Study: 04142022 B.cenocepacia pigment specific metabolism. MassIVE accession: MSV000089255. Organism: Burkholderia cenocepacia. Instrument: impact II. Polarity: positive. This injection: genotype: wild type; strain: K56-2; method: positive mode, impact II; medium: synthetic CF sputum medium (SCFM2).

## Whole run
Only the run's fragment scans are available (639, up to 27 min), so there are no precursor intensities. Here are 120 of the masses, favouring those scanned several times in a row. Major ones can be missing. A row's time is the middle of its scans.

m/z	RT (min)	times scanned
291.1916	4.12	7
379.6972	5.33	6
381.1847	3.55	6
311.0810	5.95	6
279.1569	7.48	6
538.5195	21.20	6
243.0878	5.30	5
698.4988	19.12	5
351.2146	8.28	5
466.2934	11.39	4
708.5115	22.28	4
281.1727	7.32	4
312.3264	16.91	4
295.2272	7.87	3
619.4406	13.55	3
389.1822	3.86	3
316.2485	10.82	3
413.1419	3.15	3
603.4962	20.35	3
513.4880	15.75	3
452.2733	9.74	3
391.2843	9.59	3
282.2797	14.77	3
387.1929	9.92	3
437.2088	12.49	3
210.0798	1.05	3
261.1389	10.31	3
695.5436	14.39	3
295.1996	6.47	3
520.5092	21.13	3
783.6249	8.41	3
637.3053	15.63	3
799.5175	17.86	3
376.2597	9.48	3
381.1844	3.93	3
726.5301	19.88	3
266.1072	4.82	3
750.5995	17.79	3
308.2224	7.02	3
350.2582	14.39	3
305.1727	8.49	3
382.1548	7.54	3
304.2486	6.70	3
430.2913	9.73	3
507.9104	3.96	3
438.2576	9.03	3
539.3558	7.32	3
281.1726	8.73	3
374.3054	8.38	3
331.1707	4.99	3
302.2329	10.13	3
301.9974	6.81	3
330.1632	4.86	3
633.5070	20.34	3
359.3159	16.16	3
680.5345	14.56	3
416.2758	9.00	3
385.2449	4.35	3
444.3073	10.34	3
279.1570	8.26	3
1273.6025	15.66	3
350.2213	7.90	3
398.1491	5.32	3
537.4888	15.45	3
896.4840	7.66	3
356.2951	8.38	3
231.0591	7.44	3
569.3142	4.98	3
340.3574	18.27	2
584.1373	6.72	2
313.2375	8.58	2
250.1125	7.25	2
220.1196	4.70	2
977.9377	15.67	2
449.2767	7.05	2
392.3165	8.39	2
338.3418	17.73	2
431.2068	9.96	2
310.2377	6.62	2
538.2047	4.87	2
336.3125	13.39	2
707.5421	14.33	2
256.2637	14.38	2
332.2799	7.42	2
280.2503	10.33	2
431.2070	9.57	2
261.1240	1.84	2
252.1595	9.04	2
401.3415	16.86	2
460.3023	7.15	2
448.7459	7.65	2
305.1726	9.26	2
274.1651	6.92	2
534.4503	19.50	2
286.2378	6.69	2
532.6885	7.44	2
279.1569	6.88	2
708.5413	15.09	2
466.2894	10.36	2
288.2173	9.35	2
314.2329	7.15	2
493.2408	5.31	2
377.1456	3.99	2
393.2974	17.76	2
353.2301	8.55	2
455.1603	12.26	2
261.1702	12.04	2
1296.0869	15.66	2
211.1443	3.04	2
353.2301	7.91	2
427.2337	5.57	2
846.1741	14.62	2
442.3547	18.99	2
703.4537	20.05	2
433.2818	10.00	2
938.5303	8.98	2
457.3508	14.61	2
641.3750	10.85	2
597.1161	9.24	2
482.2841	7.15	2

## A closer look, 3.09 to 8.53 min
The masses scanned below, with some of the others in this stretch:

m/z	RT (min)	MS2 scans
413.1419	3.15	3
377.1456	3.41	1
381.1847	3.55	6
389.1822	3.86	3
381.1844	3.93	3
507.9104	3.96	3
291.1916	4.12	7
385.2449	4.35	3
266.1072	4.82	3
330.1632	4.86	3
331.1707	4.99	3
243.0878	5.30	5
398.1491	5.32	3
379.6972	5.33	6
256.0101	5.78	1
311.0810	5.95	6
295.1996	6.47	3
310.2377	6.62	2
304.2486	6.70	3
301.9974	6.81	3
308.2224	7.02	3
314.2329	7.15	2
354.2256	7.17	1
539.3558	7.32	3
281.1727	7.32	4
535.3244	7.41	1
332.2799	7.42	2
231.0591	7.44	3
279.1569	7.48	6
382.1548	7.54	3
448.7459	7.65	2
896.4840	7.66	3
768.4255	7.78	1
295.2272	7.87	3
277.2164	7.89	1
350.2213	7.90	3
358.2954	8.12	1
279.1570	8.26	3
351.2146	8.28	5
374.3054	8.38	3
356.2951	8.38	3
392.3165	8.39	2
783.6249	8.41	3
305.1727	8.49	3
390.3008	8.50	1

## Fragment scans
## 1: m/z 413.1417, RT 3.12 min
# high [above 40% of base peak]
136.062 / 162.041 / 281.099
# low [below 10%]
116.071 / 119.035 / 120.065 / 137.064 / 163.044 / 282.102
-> Neutral formula C15H20N6O8 ([M+H]+); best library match N6-Threonylcarbamoyladenosine, SMILES CC(O)C(NC(=O)Nc1ncnc2c1ncn2C1OC(CO)C(O)C1O)C(=O)O. No standard was run, so an isomer is possible. Compound class: Nucleosides, nucleotides, and analogues > Purine nucleosides.
Peak assignments: m/z 281.099 C10H13N6O4+ (*n1cnc2c(NC(=O)NC(C(=O)O)C(C)O)ncnc21); m/z 162.041 C6H4N5O+; m/z 136.062 C5H6N5+ protonated adenine; m/z 120.065 C4H10NO3+ (*NC(C(=O)O)C(C)O)

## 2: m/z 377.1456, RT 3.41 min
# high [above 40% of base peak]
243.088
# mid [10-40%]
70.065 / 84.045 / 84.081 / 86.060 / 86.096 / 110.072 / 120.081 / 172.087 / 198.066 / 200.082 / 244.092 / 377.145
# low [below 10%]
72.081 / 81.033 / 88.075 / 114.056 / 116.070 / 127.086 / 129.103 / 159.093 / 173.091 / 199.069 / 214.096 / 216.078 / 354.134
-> Likely Riboflavin, Cc1cc2nc3c(=O)[nH]c(=O)nc-3n(CC(O)C(O)C(O)CO)c2cc1C (C17H20N4O6, [M+H]+). Class: Pteridines and derivatives.
Possible structures for C17H20N4O6 [M+H]+ (probability): Riboflavin, Cc1cc2nc3c(=O)[nH]c(=O)nc-3n(CC(O)C(O)C(O)CO)c2cc1C, p=78%; Cc1cc2nc(-c3nnco3)c(=O)n(CC(O)C(O)C(O)CO)c2cc1C, p=7%; Cc1cc2nc3[nH]c(=O)n(CC(O)C(O)C(O)CO)c(=O)c3nc2cc1C, p=5%; none of these, p=10%
Peak assignments: m/z 377.145 precursor; m/z 243.088 C12H11N4O2+ (*n1c2nc(=O)[nH]c(=O)c-2nc2cc(C)c(C)cc21); m/z 200.082 C11H10N3O+ (loss of C6H11NO5); m/z 198.066 C11H8N3O+ (loss of C6H13NO5); m/z 172.087 C10H10N3+; m/z 159.093 C10H11N2+; m/z 129.103 C6H13N2O+; m/z 127.086 C6H11N2O+; m/z 120.081 C8H10N+; m/z 116.070 C5H10NO2+; m/z 114.056 C5H8NO2+; m/z 110.072 C5H8N3+; m/z 88.075 C4H10NO+; m/z 86.096 C5H12N+; m/z 86.060 C4H8NO+; m/z 84.081 C5H10N+; m/z 84.045 C4H6NO+; m/z 81.033 C5H5O+; m/z 72.081 C4H10N+; m/z 70.065 C4H8N+

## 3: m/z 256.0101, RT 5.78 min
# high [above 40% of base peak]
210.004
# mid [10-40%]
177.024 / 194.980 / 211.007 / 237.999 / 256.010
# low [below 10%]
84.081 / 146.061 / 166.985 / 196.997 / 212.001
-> Ion C10H10NO3S2+, likely [M+H]+ of C10H9NO3S2; structure open.
Possible structures for C10H9NO3S2 [M+H]+ (probability): 2-[(6-methoxy-1,3-benzothiazol-2-yl)sulfanyl]acetic acid, COc1ccc2nc(SCC(=O)O)sc2c1, p=46%; 2-[(5-methoxy-1,3-benzothiazol-2-yl)sulfanyl]acetic acid, COc1ccc2sc(SCC(=O)O)nc2c1, p=10%; none of these, p=44%
Peak assignments: m/z 256.010 precursor; m/z 237.999 C10H8NO2S2+ (loss of H2O); m/z 210.004 C9H8NOS2+ (loss of CH2O2); m/z 194.980 C8H5NOS2+•; m/z 177.024 C9H7NOS+•; m/z 146.061 C9H8NO+ (loss of CH2O2S2)

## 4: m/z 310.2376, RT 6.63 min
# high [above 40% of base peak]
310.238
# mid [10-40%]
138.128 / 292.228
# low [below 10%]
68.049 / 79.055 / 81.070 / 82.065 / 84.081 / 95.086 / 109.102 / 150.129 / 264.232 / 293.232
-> Ion formula C18H32NO3+; adduct and structure open.
Peak assignments: m/z 310.238 precursor; m/z 292.228 C18H30NO2+ (loss of H2O); m/z 264.232 C17H30NO+ (loss of CH2O2); m/z 138.128 C9H16N+ (loss of C9H16O3); m/z 109.102 C8H13+; m/z 95.086 C7H11+; m/z 84.081 C5H10N+; m/z 82.065 C5H8N+; m/z 81.070 C6H9+; m/z 79.055 C6H7+; m/z 68.049 C4H6N+

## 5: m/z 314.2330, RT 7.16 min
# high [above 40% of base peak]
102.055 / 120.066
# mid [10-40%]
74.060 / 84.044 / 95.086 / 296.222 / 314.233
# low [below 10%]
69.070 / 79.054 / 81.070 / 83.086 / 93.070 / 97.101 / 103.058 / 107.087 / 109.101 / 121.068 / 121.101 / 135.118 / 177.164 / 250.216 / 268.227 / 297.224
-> Ion formula C17H32NO4+; adduct and structure open. Class: Carboxylic acids and derivatives.
Peak assignments: m/z 314.233 precursor; m/z 296.222 C17H30NO3+ (loss of H2O); m/z 268.227 C16H30NO2+ (loss of CH2O2); m/z 250.216 C16H28NO+ (loss of CH2O2 + H2O); m/z 121.101 C9H13+ (loss of C8H19NO4); m/z 120.066 C4H10NO3+ (loss of C13H22O); m/z 109.101 C8H13+; m/z 102.055 C4H8NO2+; m/z 95.086 C7H11+; m/z 93.070 C7H9+; m/z 84.044 C4H6NO+; m/z 81.070 C6H9+; m/z 79.054 C6H7+; m/z 74.060 C3H8NO+

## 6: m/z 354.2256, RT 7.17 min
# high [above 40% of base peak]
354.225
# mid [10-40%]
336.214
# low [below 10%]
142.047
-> Ion formula C17H33NNaO5+; adduct and structure open.
Peak assignments: m/z 354.225 precursor; m/z 336.214 C17H31NNaO4+ (loss of H2O); m/z 142.047 C4H9NNaO3+

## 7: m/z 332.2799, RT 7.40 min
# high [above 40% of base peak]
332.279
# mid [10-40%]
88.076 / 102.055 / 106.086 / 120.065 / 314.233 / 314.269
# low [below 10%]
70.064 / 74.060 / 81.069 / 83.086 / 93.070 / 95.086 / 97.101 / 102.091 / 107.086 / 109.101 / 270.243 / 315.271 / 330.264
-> Ion formula C18H38NO4+; adduct and structure open.
Possible structures for C18H37NO4 [M+H]+ (probability): O=C(O)CCCCCCCCCCCCCN(CCO)CCO (in silico), p=17%; none of these, p=83%
Peak assignments: m/z 332.279 precursor; m/z 314.269 C18H36NO3+ (loss of H2O); m/z 270.243 C16H32NO2+ (loss of C2H6O2); m/z 120.065 C4H10NO3+; m/z 109.101 C8H13+; m/z 107.086 C8H11+; m/z 106.086 C4H12NO2+; m/z 102.091 C5H12NO+; m/z 102.055 C4H8NO2+; m/z 97.101 C7H13+; m/z 95.086 C7H11+; m/z 93.070 C7H9+; m/z 88.076 C4H10NO+; m/z 83.086 C6H11+; m/z 81.069 C6H9+; m/z 74.060 C3H8NO+; m/z 70.064 C4H8N+

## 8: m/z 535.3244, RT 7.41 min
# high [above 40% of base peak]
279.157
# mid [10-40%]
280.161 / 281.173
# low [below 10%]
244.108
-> Ion formula C28H48NaO8+; adduct and structure open.
Peak assignments: m/z 281.173 C14H26NaO4+; m/z 279.157 C14H24NaO4+

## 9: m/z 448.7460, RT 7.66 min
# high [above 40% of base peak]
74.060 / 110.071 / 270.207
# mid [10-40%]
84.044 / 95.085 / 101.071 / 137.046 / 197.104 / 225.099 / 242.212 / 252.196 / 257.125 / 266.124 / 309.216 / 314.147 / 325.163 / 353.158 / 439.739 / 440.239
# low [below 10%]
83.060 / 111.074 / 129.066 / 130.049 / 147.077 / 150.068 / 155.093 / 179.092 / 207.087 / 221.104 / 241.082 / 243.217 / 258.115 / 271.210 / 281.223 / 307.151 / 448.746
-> Small ions: 155.093 C6H11N4O+, 147.077 C5H11N2O3+, 137.046 C5H5N4O+, 130.049 C5H8NO3+, 129.066 C5H9N2O2+, 110.071 C5H8N3+, 101.071 C4H9N2O+, 95.085 C7H11+, 84.044 C4H6NO+, 74.060 C3H8NO+. Often a marker: 110.071 (histidine immonium), 84.044 (glutamate or glutamine fragment); isomers are possible. Formula: undetermined. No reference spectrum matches.

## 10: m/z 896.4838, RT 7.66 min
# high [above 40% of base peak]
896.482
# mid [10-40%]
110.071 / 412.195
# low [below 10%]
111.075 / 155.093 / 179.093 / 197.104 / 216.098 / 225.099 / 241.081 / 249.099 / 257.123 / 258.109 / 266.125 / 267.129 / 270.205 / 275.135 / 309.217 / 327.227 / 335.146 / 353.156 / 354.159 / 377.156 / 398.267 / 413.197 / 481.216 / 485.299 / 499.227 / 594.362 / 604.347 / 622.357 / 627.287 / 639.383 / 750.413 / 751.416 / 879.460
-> Ion C39H66N11O13+, likely [M+H]+ of C39H65N11O13; structure open.
Peak assignments: m/z 896.482 precursor; m/z 879.460 C39H63N10O13+ (loss of NH3); m/z 412.195 C16H26N7O6+; m/z 398.267 C21H32N7O+; m/z 327.227 C17H31N2O4+; m/z 309.217 C17H29N2O3+; m/z 275.135 C10H19N4O5+; m/z 266.125 C11H16N5O3+; m/z 258.109 C10H16N3O5+; m/z 257.123 C9H21O8+; m/z 249.099 C11H13N4O3+; m/z 241.081 C10H13N2O5+; m/z 225.099 C9H13N4O3+; m/z 216.098 C8H14N3O4+; m/z 197.104 C8H13N4O2+; m/z 179.093 C8H11N4O+; m/z 155.093 C6H11N4O+; m/z 110.071 C5H8N3+

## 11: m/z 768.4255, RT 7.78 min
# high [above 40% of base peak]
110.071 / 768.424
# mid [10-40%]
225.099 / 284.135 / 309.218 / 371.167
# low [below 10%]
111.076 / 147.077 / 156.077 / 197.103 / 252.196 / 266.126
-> Small ions: 156.077 C6H10N3O2+, 147.077 C5H11N2O3+, 110.071 C5H8N3+. Often a marker: 110.071 (histidine immonium); isomers are possible. Formula: undetermined. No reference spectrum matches.

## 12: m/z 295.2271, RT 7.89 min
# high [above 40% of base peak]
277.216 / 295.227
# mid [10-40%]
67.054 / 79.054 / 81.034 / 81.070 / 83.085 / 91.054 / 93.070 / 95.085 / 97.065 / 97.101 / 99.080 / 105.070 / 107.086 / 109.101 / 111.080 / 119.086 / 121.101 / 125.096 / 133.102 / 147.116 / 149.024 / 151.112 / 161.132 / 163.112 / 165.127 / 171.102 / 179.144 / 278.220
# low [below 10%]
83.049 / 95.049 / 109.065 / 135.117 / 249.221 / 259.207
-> Ion formula C18H31O3+; adduct and structure open.
Peak assignments: m/z 295.227 precursor; m/z 277.216 C18H29O2+ (loss of H2O); m/z 259.207 C18H27O+ (loss of 2 H2O); m/z 249.221 C17H29O+ (loss of CH2O2); m/z 179.144 C12H19O+ (loss of C6H12O2); m/z 171.102 C9H15O3+ (loss of C9H16); m/z 165.127 C11H17O+ (loss of C7H14O2); m/z 163.112 C11H15O+ (loss of C7H16O2); m/z 161.132 C12H17+ (loss of C6H14O3); m/z 151.112 C10H15O+ (loss of C8H16O2); m/z 147.116 C11H15+ (loss of C7H16O3); m/z 135.117 C10H15+ (loss of C8H16O3); m/z 133.102 C10H13+ (loss of C8H18O3); m/z 125.096 C8H13O+ (loss of C10H18O2); m/z 121.101 C9H13+ (loss of C9H18O3); m/z 119.086 C9H11+ (loss of C9H20O3); m/z 111.080 C7H11O+ (loss of C11H20O2); m/z 109.101 C8H13+ (loss of C10H18O3); m/z 109.065 C7H9O+ (loss of C11H22O2); m/z 107.086 C8H11+ (loss of C10H20O3); m/z 105.070 C8H9+ (loss of C10H22O3); m/z 99.080 C6H11O+ (loss of C12H20O2); m/z 97.101 C7H13+ (loss of C11H18O3); m/z 97.065 C6H9O+ (loss of C12H22O2); m/z 95.085 C7H11+; m/z 95.049 C6H7O+; m/z 93.070 C7H9+; m/z 91.054 C7H7+; m/z 83.085 C6H11+; m/z 83.049 C5H7O+; m/z 81.070 C6H9+; m/z 81.034 C5H5O+; m/z 79.054 C6H7+; m/z 67.054 C5H7+

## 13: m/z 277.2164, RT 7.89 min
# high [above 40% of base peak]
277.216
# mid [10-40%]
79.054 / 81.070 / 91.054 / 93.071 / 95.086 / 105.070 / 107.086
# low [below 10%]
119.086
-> Ion formula C18H29O2+; adduct and structure open.
Peak assignments: m/z 277.216 precursor; m/z 119.086 C9H11+ (loss of C9H18O2); m/z 107.086 C8H11+ (loss of C10H18O2); m/z 105.070 C8H9+ (loss of C10H20O2); m/z 95.086 C7H11+ (loss of C11H18O2); m/z 93.071 C7H9+ (loss of C11H20O2); m/z 91.054 C7H7+ (loss of C11H22O2); m/z 81.070 C6H9+ (loss of C12H20O2); m/z 79.054 C6H7+ (loss of C12H22O2)

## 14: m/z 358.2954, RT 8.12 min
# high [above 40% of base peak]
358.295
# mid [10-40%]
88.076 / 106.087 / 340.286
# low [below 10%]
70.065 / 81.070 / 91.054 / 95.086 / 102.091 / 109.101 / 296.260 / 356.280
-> Ion formula C20H40NO4+; adduct and structure open.
Peak assignments: m/z 358.295 precursor; m/z 109.101 C8H13+; m/z 106.087 C4H12NO2+; m/z 102.091 C5H12NO+; m/z 95.086 C7H11+; m/z 91.054 C7H7+; m/z 88.076 C4H10NO+; m/z 81.070 C6H9+; m/z 70.065 C4H8N+

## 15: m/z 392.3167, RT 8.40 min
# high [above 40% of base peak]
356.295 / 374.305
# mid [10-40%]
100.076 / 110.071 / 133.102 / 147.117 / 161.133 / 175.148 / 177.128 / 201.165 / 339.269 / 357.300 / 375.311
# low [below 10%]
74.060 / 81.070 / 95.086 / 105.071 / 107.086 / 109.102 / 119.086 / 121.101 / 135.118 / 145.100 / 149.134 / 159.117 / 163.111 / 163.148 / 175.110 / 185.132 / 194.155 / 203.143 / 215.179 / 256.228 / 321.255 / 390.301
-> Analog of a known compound (CC(CCC(=O)N1CCOCC1)C1CCC2C3C(O)CC4CC(O)CCC4(C)C3CCC12C); mass difference -70.0419, -C4H6O. (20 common, 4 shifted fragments) Likely C24H41NO3, observed as [M+H]+. Treat the relationship as a lead only.
Peak assignments: m/z 374.305 C24H40NO2+ (loss of H2O); m/z 356.295 C24H38NO+ (loss of 2 H2O); m/z 339.269 C24H35O+ (loss of 2 H2O + NH3); m/z 215.179 C16H23+ (loss of C8H19NO3); m/z 201.165 C15H21+ (loss of C9H21NO3); m/z 194.155 C12H20NO+ (loss of C12H22O2); m/z 177.128 C12H17O+; m/z 175.148 C13H19+; m/z 163.148 C12H19+; m/z 161.133 C12H17+; m/z 159.117 C12H15+; m/z 147.117 C11H15+; m/z 135.118 C10H15+; m/z 133.102 C10H13+; m/z 121.101 C9H13+; m/z 119.086 C9H11+; m/z 107.086 C8H11+; m/z 100.076 C5H10NO+; m/z 95.086 C7H11+

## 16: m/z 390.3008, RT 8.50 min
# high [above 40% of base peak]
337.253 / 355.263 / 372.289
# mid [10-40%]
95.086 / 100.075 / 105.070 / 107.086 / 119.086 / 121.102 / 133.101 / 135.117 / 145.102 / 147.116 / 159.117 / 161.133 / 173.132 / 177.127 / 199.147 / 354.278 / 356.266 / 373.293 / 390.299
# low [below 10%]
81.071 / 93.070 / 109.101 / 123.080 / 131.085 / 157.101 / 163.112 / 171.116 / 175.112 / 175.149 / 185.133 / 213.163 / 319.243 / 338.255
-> Ion C24H40NO3+, likely [M+H]+ of C24H39NO3; structure open. Class: Steroids and steroid derivatives.
Possible structures for C24H39NO3 [M+H]+ (probability): CC(CCC(N)=O)C1CCC2C3C(=O)CC4CC(O)CCC4(C)C3CCC12C, p=13%; CC(CCC(N)=O)C1CCC2C3CC(=O)C4CC(O)CCC4(C)C3CCC12C (in silico), p=11%; none of these, p=76%
Peak assignments: m/z 390.299 precursor; m/z 372.289 C24H38NO2+ (loss of H2O); m/z 355.263 C24H35O2+ (loss of H2O + NH3); m/z 354.278 C24H36NO+ (loss of 2 H2O); m/z 337.253 C24H33O+ (loss of 2 H2O + NH3); m/z 319.243 C24H31+; m/z 213.163 C16H21+ (loss of C8H19NO3); m/z 185.133 C14H17+; m/z 177.127 C12H17O+; m/z 175.112 C12H15O+; m/z 173.132 C13H17+; m/z 171.116 C13H15+; m/z 163.112 C11H15O+; m/z 161.133 C12H17+; m/z 159.117 C12H15+; m/z 157.101 C12H13+; m/z 147.116 C11H15+; m/z 145.102 C11H13+; m/z 135.117 C10H15+; m/z 133.101 C10H13+; m/z 131.085 C10H11+; m/z 123.080 C8H11O+; m/z 121.102 C9H13+; m/z 119.086 C9H11+; m/z 109.101 C8H13+; m/z 107.086 C8H11+; m/z 105.070 C8H9+; m/z 100.075 C5H10NO+; m/z 95.086 C7H11+; m/z 93.070 C7H9+; m/z 81.071 C6H9+

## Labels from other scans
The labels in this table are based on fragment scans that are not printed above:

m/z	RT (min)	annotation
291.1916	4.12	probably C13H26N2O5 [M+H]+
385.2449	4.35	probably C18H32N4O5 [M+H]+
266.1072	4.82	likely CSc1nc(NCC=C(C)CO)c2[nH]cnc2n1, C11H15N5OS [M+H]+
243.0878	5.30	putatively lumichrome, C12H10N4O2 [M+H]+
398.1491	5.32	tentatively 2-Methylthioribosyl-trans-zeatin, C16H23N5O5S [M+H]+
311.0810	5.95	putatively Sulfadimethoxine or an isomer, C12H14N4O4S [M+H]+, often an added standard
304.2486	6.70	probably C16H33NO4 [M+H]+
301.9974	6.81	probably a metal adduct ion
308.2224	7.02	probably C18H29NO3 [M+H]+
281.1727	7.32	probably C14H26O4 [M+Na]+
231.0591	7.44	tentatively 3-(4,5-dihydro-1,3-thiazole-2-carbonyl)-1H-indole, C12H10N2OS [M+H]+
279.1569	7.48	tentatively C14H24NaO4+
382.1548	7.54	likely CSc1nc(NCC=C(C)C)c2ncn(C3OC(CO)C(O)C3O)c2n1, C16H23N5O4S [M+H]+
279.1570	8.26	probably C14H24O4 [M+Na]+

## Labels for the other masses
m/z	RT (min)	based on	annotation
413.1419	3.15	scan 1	putatively N6-Threonylcarbamoyladenosine, C15H20N6O8 [M+H]+
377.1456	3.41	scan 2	likely Riboflavin, C17H20N4O6 [M+H]+
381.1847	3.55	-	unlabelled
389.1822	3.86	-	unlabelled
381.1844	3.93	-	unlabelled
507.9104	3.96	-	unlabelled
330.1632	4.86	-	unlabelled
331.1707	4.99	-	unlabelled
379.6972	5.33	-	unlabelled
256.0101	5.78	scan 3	probably C10H9NO3S2 [M+H]+
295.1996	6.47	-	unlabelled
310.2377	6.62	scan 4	C18H32NO3+
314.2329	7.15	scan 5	C17H32NO4+
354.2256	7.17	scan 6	C17H33NNaO5+
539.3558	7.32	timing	probably [2M+Na]+ of the molecule that gives 281.1727 (C14H26O4)
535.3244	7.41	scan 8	C28H48NaO8+
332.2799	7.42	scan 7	C18H38NO4+
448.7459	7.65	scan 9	unlabelled
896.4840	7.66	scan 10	probably C39H65N11O13 [M+H]+
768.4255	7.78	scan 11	unlabelled
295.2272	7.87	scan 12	C18H31O3+
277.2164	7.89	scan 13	C18H29O2+
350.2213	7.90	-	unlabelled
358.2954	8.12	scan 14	C20H40NO4+
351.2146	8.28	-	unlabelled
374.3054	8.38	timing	probably [M+H-H2O]+ of the molecule that gives 392.3165 (C24H41NO3)
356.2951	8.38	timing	probably [M+H-2H2O]+ of the molecule that gives 392.3165 (C24H41NO3)
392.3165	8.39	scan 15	probably C24H41NO3 [M+H]+
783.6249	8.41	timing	probably [2M+H]+ of the molecule that gives 392.3165 (C24H41NO3)
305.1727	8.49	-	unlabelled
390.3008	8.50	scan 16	probably C24H39NO3 [M+H]+

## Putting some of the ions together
- At 7.32 min, 2 masses probably come from one molecule, C14H26O4: 281.1727 [M+Na]+ and 539.3558 [2M+Na]+.
- At 8.39 min, 4 masses probably come from one molecule, C24H41NO3: 392.3165 [M+H]+, 374.3054 [M+H-H2O]+, 356.2951 [M+H-2H2O]+ and 783.6249 [2M+H]+.